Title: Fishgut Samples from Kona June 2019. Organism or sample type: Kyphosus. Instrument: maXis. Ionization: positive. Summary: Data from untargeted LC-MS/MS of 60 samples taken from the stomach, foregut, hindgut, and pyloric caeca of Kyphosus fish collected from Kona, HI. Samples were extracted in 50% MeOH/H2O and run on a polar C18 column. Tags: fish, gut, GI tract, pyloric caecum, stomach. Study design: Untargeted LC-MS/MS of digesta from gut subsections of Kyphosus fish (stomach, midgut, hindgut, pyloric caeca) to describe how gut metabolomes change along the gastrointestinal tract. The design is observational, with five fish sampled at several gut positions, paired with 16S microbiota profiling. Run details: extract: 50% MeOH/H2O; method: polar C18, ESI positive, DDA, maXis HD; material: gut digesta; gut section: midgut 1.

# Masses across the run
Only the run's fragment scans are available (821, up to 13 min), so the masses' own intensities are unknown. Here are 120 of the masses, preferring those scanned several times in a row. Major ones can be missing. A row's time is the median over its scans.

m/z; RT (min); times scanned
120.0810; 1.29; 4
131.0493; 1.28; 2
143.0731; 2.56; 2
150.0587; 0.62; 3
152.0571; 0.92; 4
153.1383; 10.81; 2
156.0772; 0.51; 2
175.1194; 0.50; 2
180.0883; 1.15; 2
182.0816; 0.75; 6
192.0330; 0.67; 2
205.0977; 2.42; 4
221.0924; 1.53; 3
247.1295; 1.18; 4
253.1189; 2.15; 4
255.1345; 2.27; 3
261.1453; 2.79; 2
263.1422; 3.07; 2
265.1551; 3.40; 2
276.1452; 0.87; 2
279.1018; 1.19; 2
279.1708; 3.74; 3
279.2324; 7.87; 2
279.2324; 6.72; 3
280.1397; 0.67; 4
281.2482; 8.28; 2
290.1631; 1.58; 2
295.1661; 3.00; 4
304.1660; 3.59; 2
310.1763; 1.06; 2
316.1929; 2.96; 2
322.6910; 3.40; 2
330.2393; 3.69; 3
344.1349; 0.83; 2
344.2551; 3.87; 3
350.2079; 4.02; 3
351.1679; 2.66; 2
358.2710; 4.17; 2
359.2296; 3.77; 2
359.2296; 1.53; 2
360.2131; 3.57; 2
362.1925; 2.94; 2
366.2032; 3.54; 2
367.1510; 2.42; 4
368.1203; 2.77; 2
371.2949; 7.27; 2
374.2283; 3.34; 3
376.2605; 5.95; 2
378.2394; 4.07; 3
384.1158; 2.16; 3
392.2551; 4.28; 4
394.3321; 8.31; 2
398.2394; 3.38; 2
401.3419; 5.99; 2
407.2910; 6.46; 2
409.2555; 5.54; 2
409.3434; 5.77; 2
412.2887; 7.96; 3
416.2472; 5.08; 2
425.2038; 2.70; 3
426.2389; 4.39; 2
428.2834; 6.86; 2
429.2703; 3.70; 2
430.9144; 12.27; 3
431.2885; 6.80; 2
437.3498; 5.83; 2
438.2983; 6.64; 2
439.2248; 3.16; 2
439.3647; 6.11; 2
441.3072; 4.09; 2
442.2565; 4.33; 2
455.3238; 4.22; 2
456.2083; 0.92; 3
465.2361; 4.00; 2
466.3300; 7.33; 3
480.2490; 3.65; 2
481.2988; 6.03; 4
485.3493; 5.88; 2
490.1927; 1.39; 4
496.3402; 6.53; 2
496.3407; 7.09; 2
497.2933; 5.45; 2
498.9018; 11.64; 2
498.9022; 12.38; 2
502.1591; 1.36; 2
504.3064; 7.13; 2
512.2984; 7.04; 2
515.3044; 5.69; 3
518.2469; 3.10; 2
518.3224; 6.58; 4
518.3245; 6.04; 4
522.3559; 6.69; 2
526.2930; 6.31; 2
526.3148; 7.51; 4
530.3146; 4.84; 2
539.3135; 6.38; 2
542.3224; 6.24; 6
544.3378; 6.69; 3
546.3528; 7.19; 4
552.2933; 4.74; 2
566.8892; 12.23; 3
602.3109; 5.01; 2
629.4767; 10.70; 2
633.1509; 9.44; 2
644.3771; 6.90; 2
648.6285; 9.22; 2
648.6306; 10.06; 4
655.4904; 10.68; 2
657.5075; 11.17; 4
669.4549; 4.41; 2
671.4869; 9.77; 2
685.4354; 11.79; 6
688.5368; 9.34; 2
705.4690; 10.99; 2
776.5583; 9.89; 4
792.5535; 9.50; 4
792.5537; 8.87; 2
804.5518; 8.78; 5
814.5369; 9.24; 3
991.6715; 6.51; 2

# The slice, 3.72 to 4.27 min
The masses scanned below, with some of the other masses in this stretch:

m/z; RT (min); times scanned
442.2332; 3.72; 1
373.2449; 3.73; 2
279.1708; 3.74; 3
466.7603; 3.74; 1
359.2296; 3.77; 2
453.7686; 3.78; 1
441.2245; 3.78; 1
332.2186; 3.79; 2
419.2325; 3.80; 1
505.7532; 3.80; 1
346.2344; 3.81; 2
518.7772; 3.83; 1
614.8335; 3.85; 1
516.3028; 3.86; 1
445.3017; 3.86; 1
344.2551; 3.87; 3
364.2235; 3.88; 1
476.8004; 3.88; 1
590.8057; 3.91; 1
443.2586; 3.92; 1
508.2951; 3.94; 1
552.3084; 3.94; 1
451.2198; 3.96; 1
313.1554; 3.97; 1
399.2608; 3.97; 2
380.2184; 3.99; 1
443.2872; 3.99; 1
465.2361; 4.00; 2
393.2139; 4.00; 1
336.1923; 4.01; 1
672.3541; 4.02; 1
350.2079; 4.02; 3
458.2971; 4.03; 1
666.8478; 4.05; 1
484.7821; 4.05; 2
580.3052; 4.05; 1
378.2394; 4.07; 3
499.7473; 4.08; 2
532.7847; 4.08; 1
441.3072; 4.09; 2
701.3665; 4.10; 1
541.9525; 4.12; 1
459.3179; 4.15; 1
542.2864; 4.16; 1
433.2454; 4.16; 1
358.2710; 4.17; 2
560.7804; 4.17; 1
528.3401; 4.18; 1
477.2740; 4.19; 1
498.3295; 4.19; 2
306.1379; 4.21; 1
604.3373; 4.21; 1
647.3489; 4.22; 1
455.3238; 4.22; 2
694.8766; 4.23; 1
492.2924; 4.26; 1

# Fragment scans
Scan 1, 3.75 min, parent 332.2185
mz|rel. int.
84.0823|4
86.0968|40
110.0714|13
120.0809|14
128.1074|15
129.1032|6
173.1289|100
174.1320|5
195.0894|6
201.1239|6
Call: Likely formula C15H29N3O5 ([M+H]+, ion C15H30N3O5+). Likely class: Carboxylic acids and derivatives.
Peak formulas, by exact mass: 201.1239 = C9H17N2O3+; 173.1289 = C8H17N2O2+; 128.1074 = C7H14NO+; 110.0714 = C5H8N3+; 86.0968 = C5H12N+
Ranked candidates for C15H29N3O5 [M+H]+: Ser-Leu-Leu, CC(C)CC(NC(=O)C(CC(C)C)NC(=O)C(N)CO)C(=O)O: 8%; Ser-Leu-Ile, CCC(C)C(NC(=O)C(CC(C)C)NC(=O)C(N)CO)C(=O)O: 5%; Ser-Ile-Ile, CCC(C)C(NC(=O)C(NC(=O)C(N)CO)C(C)CC)C(=O)O: 5%; Ser-Ile-Leu, CCC(C)C(NC(=O)C(N)CO)C(=O)NC(CC(C)C)C(=O)O: 4%; other: 78%

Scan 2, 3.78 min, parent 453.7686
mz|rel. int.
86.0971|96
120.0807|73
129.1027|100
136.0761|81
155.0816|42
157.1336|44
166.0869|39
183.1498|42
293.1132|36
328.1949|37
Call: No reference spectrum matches. No formula scored well. Small ions: 136.0761 C8H10NO+, 86.0971 C5H12N+. Often a marker: 136.0761 (tyrosine immonium); isomers are possible.

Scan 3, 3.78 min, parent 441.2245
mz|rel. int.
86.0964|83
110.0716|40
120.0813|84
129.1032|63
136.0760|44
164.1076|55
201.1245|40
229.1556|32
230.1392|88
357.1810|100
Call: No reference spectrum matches. No formula scored well. Small ions: 164.1076 C10H14NO+, 136.0760 C8H10NO+, 86.0964 C5H12N+. Often a marker: 136.0760 (tyrosine immonium), 86.0964 (leucine or isoleucine immonium); isomers are possible.

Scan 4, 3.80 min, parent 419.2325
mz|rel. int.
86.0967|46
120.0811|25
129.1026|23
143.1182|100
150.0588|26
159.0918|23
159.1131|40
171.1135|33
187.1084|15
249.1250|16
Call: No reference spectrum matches. Formula candidates: C26H31N2O3+, score 0.11; C18H35N4O5S+, score 0.11. Small ions: 159.0918 C10H11N2+, 143.1182 C7H15N2O+, 86.0967 C5H12N+. Often a marker: 159.0918 (tryptophan immonium), 86.0967 (leucine or isoleucine immonium); isomers are possible.

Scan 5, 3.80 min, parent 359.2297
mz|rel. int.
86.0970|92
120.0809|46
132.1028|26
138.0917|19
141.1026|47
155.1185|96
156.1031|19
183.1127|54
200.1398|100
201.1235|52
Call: [M+H]+ of C16H30N4O5; a weak lead is Asn-Ile-Leu, CCC(C)C(NC(=O)C(N)CC(N)=O)C(=O)NC(CC(C)C)C(=O)O or something close to it.
Peak formulas, by exact mass: 201.1235 = C9H17N2O3+; 200.1398 = C9H18N3O2+; 183.1127 = C9H15N2O2+; 156.1031 = C8H14NO2+; 155.1185 = C8H15N2O+; 141.1026 = C7H13N2O+; 138.0917 = C8H12NO+; 132.1028 = C6H14NO2+; 86.0970 = C5H12N+

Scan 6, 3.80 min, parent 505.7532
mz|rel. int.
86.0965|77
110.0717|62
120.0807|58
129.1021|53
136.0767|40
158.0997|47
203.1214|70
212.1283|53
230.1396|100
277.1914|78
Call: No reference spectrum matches. No formula scored well. Small ions: 136.0767 C8H10NO+, 86.0965 C5H12N+. Often a marker: 136.0767 (tyrosine immonium), 86.0965 (leucine or isoleucine immonium); isomers are possible.

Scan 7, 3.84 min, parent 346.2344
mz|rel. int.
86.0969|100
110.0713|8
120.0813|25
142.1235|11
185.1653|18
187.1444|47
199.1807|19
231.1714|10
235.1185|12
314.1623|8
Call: Likely formula C16H31N3O5 ([M+H]+, ion C16H32N3O5+).
Peak formulas, by exact mass: 231.1714 = C11H23N2O3+; 199.1807 = C11H23N2O+; 187.1444 = C9H19N2O2+; 185.1653 = C10H21N2O+; 142.1235 = C8H16NO+; 110.0713 = C5H8N3+; 86.0969 = C5H12N+

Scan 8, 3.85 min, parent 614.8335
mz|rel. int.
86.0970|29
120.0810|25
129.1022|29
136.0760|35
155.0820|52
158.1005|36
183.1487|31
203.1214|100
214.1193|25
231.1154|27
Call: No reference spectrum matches. No formula scored well. Small ions: 136.0760 C8H10NO+, 86.0970 C5H12N+. Often a marker: 136.0760 (tyrosine immonium), 86.0970 (leucine or isoleucine immonium); isomers are possible.

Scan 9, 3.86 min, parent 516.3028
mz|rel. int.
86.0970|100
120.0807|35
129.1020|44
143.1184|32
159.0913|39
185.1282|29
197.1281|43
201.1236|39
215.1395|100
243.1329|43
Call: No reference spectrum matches. No formula scored well. Small ions: 159.0913 C10H11N2+, 143.1184 C7H15N2O+, 86.0970 C5H12N+. Often a marker: 159.0913 (tryptophan immonium), 86.0970 (leucine or isoleucine immonium); isomers are possible.

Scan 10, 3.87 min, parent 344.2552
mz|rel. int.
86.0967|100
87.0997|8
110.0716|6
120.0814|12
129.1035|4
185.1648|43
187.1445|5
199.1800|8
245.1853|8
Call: Likely formula C17H33N3O4 ([M+H]+, ion C17H34N3O4+).
Peak formulas, by exact mass: 245.1853 = C12H25N2O3+ loss of C5H9NO; 199.1800 = C11H23N2O+; 187.1445 = C9H19N2O2+; 185.1648 = C10H21N2O+; 110.0716 = C5H8N3+; 86.0967 = C5H12N+

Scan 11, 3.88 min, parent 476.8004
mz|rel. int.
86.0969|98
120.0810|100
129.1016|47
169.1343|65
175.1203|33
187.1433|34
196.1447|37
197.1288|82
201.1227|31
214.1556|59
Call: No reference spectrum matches. No formula scored well. Small ions: 169.1343 C9H17N2O+, 86.0969 C5H12N+. Often a marker: 86.0969 (leucine or isoleucine immonium); isomers are possible.

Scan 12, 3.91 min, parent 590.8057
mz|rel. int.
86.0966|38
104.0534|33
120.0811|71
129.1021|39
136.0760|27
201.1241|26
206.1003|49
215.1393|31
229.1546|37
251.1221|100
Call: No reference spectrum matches. No formula scored well. Small ions: 136.0760 C8H10NO+, 86.0966 C5H12N+. Often a marker: 136.0760 (tyrosine immonium), 86.0966 (leucine or isoleucine immonium); isomers are possible.

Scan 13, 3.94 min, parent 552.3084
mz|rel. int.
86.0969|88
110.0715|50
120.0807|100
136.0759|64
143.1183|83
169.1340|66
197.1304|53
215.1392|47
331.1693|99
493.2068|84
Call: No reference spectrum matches. No formula scored well. Small ions: 169.1340 C9H17N2O+, 143.1183 C7H15N2O+, 86.0969 C5H12N+. Often a marker: 86.0969 (leucine or isoleucine immonium); isomers are possible.

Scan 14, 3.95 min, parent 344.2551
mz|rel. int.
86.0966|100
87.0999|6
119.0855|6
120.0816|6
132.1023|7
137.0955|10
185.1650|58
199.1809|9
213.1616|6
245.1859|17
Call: [M+H]+ of C17H33N3O4; a weak lead is Val-Leu-Ile, CCC(C)C(NC(=O)C(CC(C)C)NC(=O)C(N)C(C)C)C(=O)O or something close to it. Likely class: Polypeptides.
Peak formulas, by exact mass: 245.1859 = C12H25N2O3+ loss of C5H9NO; 199.1809 = C11H23N2O+; 185.1650 = C10H21N2O+; 137.0955 = C9H13O+; 132.1023 = C6H14NO2+; 119.0855 = C9H11+; 86.0966 = C5H12N+

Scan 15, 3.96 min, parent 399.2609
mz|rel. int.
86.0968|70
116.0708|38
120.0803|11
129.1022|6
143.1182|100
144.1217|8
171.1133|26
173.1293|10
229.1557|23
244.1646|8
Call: Likely formula C19H34N4O5 ([M+H]+, ion C19H35N4O5+).
Peak formulas, by exact mass: 244.1646 = C11H22N3O3+; 229.1557 = C11H21N2O3+; 173.1293 = C8H17N2O2+; 171.1133 = C8H15N2O2+; 143.1182 = C7H15N2O+; 116.0708 = C5H10NO2+; 86.0968 = C5H12N+
Ranked candidates for C19H34N4O5 [M+H]+: CCC(C)C(NC(=O)C1CCCN1C(=O)C(NC(=O)C(C)N)C(C)C)C(=O)O: 12%; other: 88%

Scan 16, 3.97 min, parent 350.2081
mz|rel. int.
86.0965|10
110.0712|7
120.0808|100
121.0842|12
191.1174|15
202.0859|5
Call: Likely formula C18H27N3O4 ([M+H]+, ion C18H28N3O4+).
Peak formulas, by exact mass: 202.0859 = C12H12NO2+; 191.1174 = C11H15N2O+; 110.0712 = C5H8N3+; 86.0965 = C5H12N+
Ranked candidates for C18H27N3O4 [M+H]+: Ala-Phe-Leu, CC(C)CC(NC(=O)C(Cc1ccccc1)NC(=O)C(C)N)C(=O)O: 16%; Ala-Phe-Ile, CCC(C)C(NC(=O)C(Cc1ccccc1)NC(=O)C(C)N)C(=O)O: 12%; other: 72%

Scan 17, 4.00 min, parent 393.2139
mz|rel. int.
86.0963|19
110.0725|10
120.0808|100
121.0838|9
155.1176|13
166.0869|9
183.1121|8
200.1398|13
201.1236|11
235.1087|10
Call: [M+H]+ of C19H28N4O5; a weak lead is Leu-Asn-Phe, CC(C)CC(N)C(=O)NC(CC(N)=O)C(=O)NC(Cc1ccccc1)C(=O)O or something close to it. Likely class: Polypeptides.
Peak formulas, by exact mass: 235.1087 = C12H15N2O3+; 201.1236 = C9H17N2O3+; 200.1398 = C9H18N3O2+; 183.1121 = C9H15N2O2+; 166.0869 = C9H12NO2+; 155.1176 = C8H15N2O+; 86.0963 = C5H12N+

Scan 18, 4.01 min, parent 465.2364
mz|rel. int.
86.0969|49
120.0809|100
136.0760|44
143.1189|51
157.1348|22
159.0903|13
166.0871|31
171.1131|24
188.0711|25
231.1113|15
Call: Likely formula C22H32N4O7 ([M+H]+, ion C22H33N4O7+).
Peak formulas, by exact mass: 188.0711 = C11H10NO2+; 171.1131 = C8H15N2O2+; 166.0871 = C9H12NO2+; 143.1189 = C7H15N2O+; 136.0760 = C8H10NO+; 86.0969 = C5H12N+
Ranked candidates for C22H32N4O7 [M+H]+: CC(C)CC(NC(=O)CN)C(=O)NC(Cc1ccccc1)C(=O)NC(CCC(=O)O)C(=O)O (in silico): 7%; CC(C)CC(NC(=O)CN)C(=O)NC(CCC(=O)O)C(=O)NC(Cc1ccccc1)C(=O)O (in silico): 4%; other: 89%

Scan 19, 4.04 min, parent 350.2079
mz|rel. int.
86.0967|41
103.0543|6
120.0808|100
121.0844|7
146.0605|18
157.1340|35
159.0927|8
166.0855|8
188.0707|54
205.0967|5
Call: [M+H]+ of C18H27N3O4; a weak lead is Ala-Phe-Leu, CC(C)CC(NC(=O)C(Cc1ccccc1)NC(=O)C(C)N)C(=O)O or something close to it.
Peak formulas, by exact mass: 205.0967 = C11H13N2O2+; 188.0707 = C11H10NO2+; 166.0855 = C9H12NO2+; 159.0927 = C10H11N2+; 157.1340 = C8H17N2O+; 146.0605 = C9H8NO+; 103.0543 = C8H7+; 86.0967 = C5H12N+

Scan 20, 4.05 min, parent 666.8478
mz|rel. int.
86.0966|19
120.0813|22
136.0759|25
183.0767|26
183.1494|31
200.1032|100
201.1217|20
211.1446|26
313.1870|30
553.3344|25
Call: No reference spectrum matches. No formula scored well. Small ions: 86.0966 C5H12N+. Often a marker: 86.0966 (leucine or isoleucine immonium); isomers are possible.

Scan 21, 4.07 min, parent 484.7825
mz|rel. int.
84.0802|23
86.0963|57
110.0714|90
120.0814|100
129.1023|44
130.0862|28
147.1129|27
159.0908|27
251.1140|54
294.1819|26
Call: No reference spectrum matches. No formula scored well. Small ions: 147.1129 C6H15N2O2+, 110.0714 C5H8N3+, 86.0963 C5H12N+, 84.0802 C5H10N+. Often a marker: 110.0714 (histidine immonium), 86.0963 (leucine or isoleucine immonium), 84.0802 (lysine or pipecolate immonium); isomers are possible.

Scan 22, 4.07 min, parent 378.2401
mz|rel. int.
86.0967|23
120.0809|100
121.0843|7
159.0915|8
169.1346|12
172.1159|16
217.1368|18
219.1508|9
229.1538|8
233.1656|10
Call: [M+H]+ of C20H31N3O4; a weak lead is Phe-Leu-Val, CC(C)CC(NC(=O)C(N)Cc1ccccc1)C(=O)NC(C(=O)O)C(C)C or something close to it.
Peak formulas, by exact mass: 233.1656 = C14H21N2O+; 229.1538 = C11H21N2O3+; 169.1346 = C9H17N2O+; 159.0915 = C10H11N2+; 86.0967 = C5H12N+

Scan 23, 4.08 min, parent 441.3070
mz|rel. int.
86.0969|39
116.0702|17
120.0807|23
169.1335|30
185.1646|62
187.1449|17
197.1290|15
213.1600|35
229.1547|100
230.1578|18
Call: Likely formula C22H40N4O5 ([M+H]+, ion C22H41N4O5+).
Peak formulas, by exact mass: 229.1547 = C11H21N2O3+; 213.1600 = C11H21N2O2+; 197.1290 = C10H17N2O2+; 187.1449 = C9H19N2O2+; 185.1646 = C10H21N2O+; 169.1335 = C9H17N2O+; 116.0702 = C5H10NO2+; 86.0969 = C5H12N+

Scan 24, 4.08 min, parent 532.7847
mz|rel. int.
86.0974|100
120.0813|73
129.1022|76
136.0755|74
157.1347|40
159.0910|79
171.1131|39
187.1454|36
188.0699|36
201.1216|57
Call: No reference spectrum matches. No formula scored well. Small ions: 159.0910 C10H11N2+, 86.0974 C5H12N+. Often a marker: 159.0910 (tryptophan immonium), 86.0974 (leucine or isoleucine immonium); isomers are possible.

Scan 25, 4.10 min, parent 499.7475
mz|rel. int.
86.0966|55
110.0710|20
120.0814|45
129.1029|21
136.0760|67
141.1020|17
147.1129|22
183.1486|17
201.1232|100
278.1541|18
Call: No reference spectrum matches. No formula scored well. Small ions: 147.1129 C6H15N2O2+, 136.0760 C8H10NO+, 110.0710 C5H8N3+, 86.0966 C5H12N+. Often a marker: 136.0760 (tyrosine immonium), 110.0710 (histidine immonium), 86.0966 (leucine or isoleucine immonium); isomers are possible.

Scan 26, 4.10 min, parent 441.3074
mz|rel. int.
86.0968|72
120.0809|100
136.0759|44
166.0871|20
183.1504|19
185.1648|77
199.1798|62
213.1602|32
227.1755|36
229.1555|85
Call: Tentative composition C22H41N4O5+.
Peak formulas, by exact mass: 229.1555 = C11H21N2O3+; 227.1755 = C12H23N2O2+; 213.1602 = C11H21N2O2+; 199.1798 = C11H23N2O+; 185.1648 = C10H21N2O+; 183.1504 = C10H19N2O+; 166.0871 = C9H12NO2+; 136.0759 = C8H10NO+; 86.0968 = C5H12N+

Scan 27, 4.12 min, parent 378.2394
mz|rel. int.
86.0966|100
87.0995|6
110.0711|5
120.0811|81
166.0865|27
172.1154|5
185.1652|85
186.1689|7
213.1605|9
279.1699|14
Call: Likely formula C20H31N3O4 ([M+H]+, ion C20H32N3O4+).
Peak formulas, by exact mass: 279.1699 = C15H23N2O3+ loss of C5H9NO; 213.1605 = C11H21N2O2+; 185.1652 = C10H21N2O+; 166.0865 = C9H12NO2+; 110.0711 = C5H8N3+; 86.0966 = C5H12N+
Ranked candidates for C20H31N3O4 [M+H]+: Val-Leu-Phe, CC(C)CC(NC(=O)C(N)C(C)C)C(=O)NC(Cc1ccccc1)C(=O)O: 19%; Val-Ile-Phe, CCC(C)C(NC(=O)C(N)C(C)C)C(=O)NC(Cc1ccccc1)C(=O)O: 8%; other: 73%

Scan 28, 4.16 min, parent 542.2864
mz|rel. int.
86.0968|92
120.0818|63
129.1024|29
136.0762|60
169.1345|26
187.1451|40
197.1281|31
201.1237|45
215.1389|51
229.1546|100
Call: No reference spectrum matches. Formula candidates: C29H40N3O7+, score 0.11. Small ions: 169.1345 C9H17N2O+, 136.0762 C8H10NO+, 86.0968 C5H12N+. Often a marker: 136.0762 (tyrosine immonium), 86.0968 (leucine or isoleucine immonium); isomers are possible.

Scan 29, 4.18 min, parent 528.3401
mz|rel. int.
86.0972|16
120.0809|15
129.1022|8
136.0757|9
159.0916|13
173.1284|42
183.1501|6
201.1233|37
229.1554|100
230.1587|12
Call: Likely formula C25H45N5O7 ([M+H]+, ion C25H46N5O7+).
Peak formulas, by exact mass: 229.1554 = C11H21N2O3+; 201.1233 = C9H17N2O3+; 183.1501 = C10H19N2O+; 173.1284 = C8H17N2O2+; 159.0916 = C10H11N2+; 136.0757 = C8H10NO+; 86.0972 = C5H12N+

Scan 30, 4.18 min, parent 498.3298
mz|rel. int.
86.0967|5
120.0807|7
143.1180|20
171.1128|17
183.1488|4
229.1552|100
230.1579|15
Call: Likely formula C24H43N5O6 ([M+H]+, ion C24H44N5O6+).
Peak formulas, by exact mass: 229.1552 = C11H21N2O3+; 183.1488 = C10H19N2O+; 171.1128 = C8H15N2O2+; 143.1180 = C7H15N2O+; 86.0967 = C5H12N+

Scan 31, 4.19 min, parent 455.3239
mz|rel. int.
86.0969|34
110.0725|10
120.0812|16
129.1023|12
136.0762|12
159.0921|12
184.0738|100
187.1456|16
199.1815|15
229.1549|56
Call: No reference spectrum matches. No formula scored well. Small ions: 159.0921 C10H11N2+, 136.0762 C8H10NO+, 86.0969 C5H12N+.

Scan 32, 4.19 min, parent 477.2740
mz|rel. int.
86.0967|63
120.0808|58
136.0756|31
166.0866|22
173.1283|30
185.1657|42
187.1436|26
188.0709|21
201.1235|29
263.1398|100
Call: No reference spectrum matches. No formula scored well. Small ions: 86.0967 C5H12N+. Often a marker: 86.0967 (leucine or isoleucine immonium); isomers are possible.

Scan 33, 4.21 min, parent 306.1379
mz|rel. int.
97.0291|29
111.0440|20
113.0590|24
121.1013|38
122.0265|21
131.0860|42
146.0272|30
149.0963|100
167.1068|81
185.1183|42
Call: Likely formula C13H23NO5S ([M+H]+, ion C13H24NO5S+).
Peak formulas, by exact mass: 185.1183 = C10H17O3+; 167.1068 = C10H15O2+; 149.0963 = C10H13O+; 146.0272 = C5H8NO2S+; 131.0860 = C10H11+; 122.0265 = C3H8NO2S+; 121.1013 = C9H13+; 113.0590 = C6H9O2+; 111.0440 = C6H7O2+; 97.0291 = C5H5O2+

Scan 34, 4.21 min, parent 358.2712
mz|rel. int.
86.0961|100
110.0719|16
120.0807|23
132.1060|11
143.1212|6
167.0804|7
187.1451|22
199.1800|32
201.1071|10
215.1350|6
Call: Likely formula C18H35N3O4 ([M+H]+, ion C18H36N3O4+).
Peak formulas, by exact mass: 199.1800 = C11H23N2O+; 187.1451 = C9H19N2O2+; 110.0719 = C5H8N3+; 86.0961 = C5H12N+
Ranked candidates for C18H35N3O4 [M+H]+: Leu-leu-leu, CC(C)CC(N)C(=O)NC(CC(C)C)C(=O)NC(CC(C)C)C(=O)O: 13%; Leu-Leu-Ile, CCC(C)C(NC(=O)C(CC(C)C)NC(=O)C(N)CC(C)C)C(=O)O: 4%; Ile-Ile-Ile, CCC(C)C(N)C(=O)NC(C(=O)NC(C(=O)O)C(C)CC)C(C)CC: 3%; other: 80%

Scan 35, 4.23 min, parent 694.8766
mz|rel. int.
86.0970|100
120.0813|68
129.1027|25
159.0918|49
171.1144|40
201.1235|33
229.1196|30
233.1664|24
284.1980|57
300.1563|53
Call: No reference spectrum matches. No formula scored well. Small ions: 159.0918 C10H11N2+, 86.0970 C5H12N+. Often a marker: 159.0918 (tryptophan immonium), 86.0970 (leucine or isoleucine immonium); isomers are possible.

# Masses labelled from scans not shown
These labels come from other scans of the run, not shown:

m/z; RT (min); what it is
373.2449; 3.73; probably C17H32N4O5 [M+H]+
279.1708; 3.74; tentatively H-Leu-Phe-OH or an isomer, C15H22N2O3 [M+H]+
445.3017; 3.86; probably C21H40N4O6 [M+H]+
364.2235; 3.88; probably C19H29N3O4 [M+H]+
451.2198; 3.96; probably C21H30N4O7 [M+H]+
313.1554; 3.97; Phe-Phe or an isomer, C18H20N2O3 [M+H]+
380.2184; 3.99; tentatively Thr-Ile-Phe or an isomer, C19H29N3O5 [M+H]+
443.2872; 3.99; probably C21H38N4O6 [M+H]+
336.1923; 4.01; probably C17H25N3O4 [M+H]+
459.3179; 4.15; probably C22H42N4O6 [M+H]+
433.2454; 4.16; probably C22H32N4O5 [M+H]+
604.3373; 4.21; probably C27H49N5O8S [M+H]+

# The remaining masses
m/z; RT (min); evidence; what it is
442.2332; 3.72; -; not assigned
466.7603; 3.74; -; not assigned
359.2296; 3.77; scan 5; tentatively Asn-Ile-Leu or an isomer, C16H30N4O5 [M+H]+
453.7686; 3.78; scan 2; not assigned
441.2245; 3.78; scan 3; not assigned
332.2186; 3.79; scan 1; probably C15H29N3O5 [M+H]+
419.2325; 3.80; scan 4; not assigned
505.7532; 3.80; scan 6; not assigned
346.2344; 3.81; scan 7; probably C16H31N3O5 [M+H]+
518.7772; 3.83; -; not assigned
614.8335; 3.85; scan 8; not assigned
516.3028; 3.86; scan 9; not assigned
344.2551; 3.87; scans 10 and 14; tentatively Val-Leu-Ile or an isomer, C17H33N3O4 [M+H]+
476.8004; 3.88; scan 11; not assigned
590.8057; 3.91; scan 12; not assigned
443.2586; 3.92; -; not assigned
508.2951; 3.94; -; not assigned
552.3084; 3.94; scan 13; not assigned
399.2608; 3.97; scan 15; probably C19H34N4O5 [M+H]+
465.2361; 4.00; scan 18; probably C22H32N4O7 [M+H]+
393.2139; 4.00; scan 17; tentatively Leu-Asn-Phe or an isomer, C19H28N4O5 [M+H]+
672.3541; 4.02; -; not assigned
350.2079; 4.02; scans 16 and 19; tentatively Ala-Phe-Leu or an isomer, C18H27N3O4 [M+H]+
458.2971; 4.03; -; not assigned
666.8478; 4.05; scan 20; not assigned
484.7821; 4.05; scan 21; not assigned
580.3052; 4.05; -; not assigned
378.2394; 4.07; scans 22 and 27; tentatively Phe-Leu-Val or an isomer, C20H31N3O4 [M+H]+
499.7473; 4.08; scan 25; not assigned
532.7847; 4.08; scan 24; not assigned
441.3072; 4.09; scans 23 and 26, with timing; probably [M+H-H2O]+ of the molecule that gives 459.3179 (C22H42N4O6)
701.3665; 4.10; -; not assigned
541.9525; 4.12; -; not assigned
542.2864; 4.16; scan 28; not assigned
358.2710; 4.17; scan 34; probably C18H35N3O4 [M+H]+
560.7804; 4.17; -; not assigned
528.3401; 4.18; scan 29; probably C25H45N5O7 [M+H]+
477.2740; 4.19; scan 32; not assigned
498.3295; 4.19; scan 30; probably C24H43N5O6 [M+H]+
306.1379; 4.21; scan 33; probably C13H23NO5S [M+H]+
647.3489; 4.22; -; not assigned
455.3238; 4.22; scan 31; not assigned
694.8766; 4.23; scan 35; not assigned
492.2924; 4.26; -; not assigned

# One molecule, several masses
- At 4.15 min, 2 masses probably come from one molecule, C22H42N4O6: 459.3179 [M+H]+ and 441.3072 [M+H-H2O]+.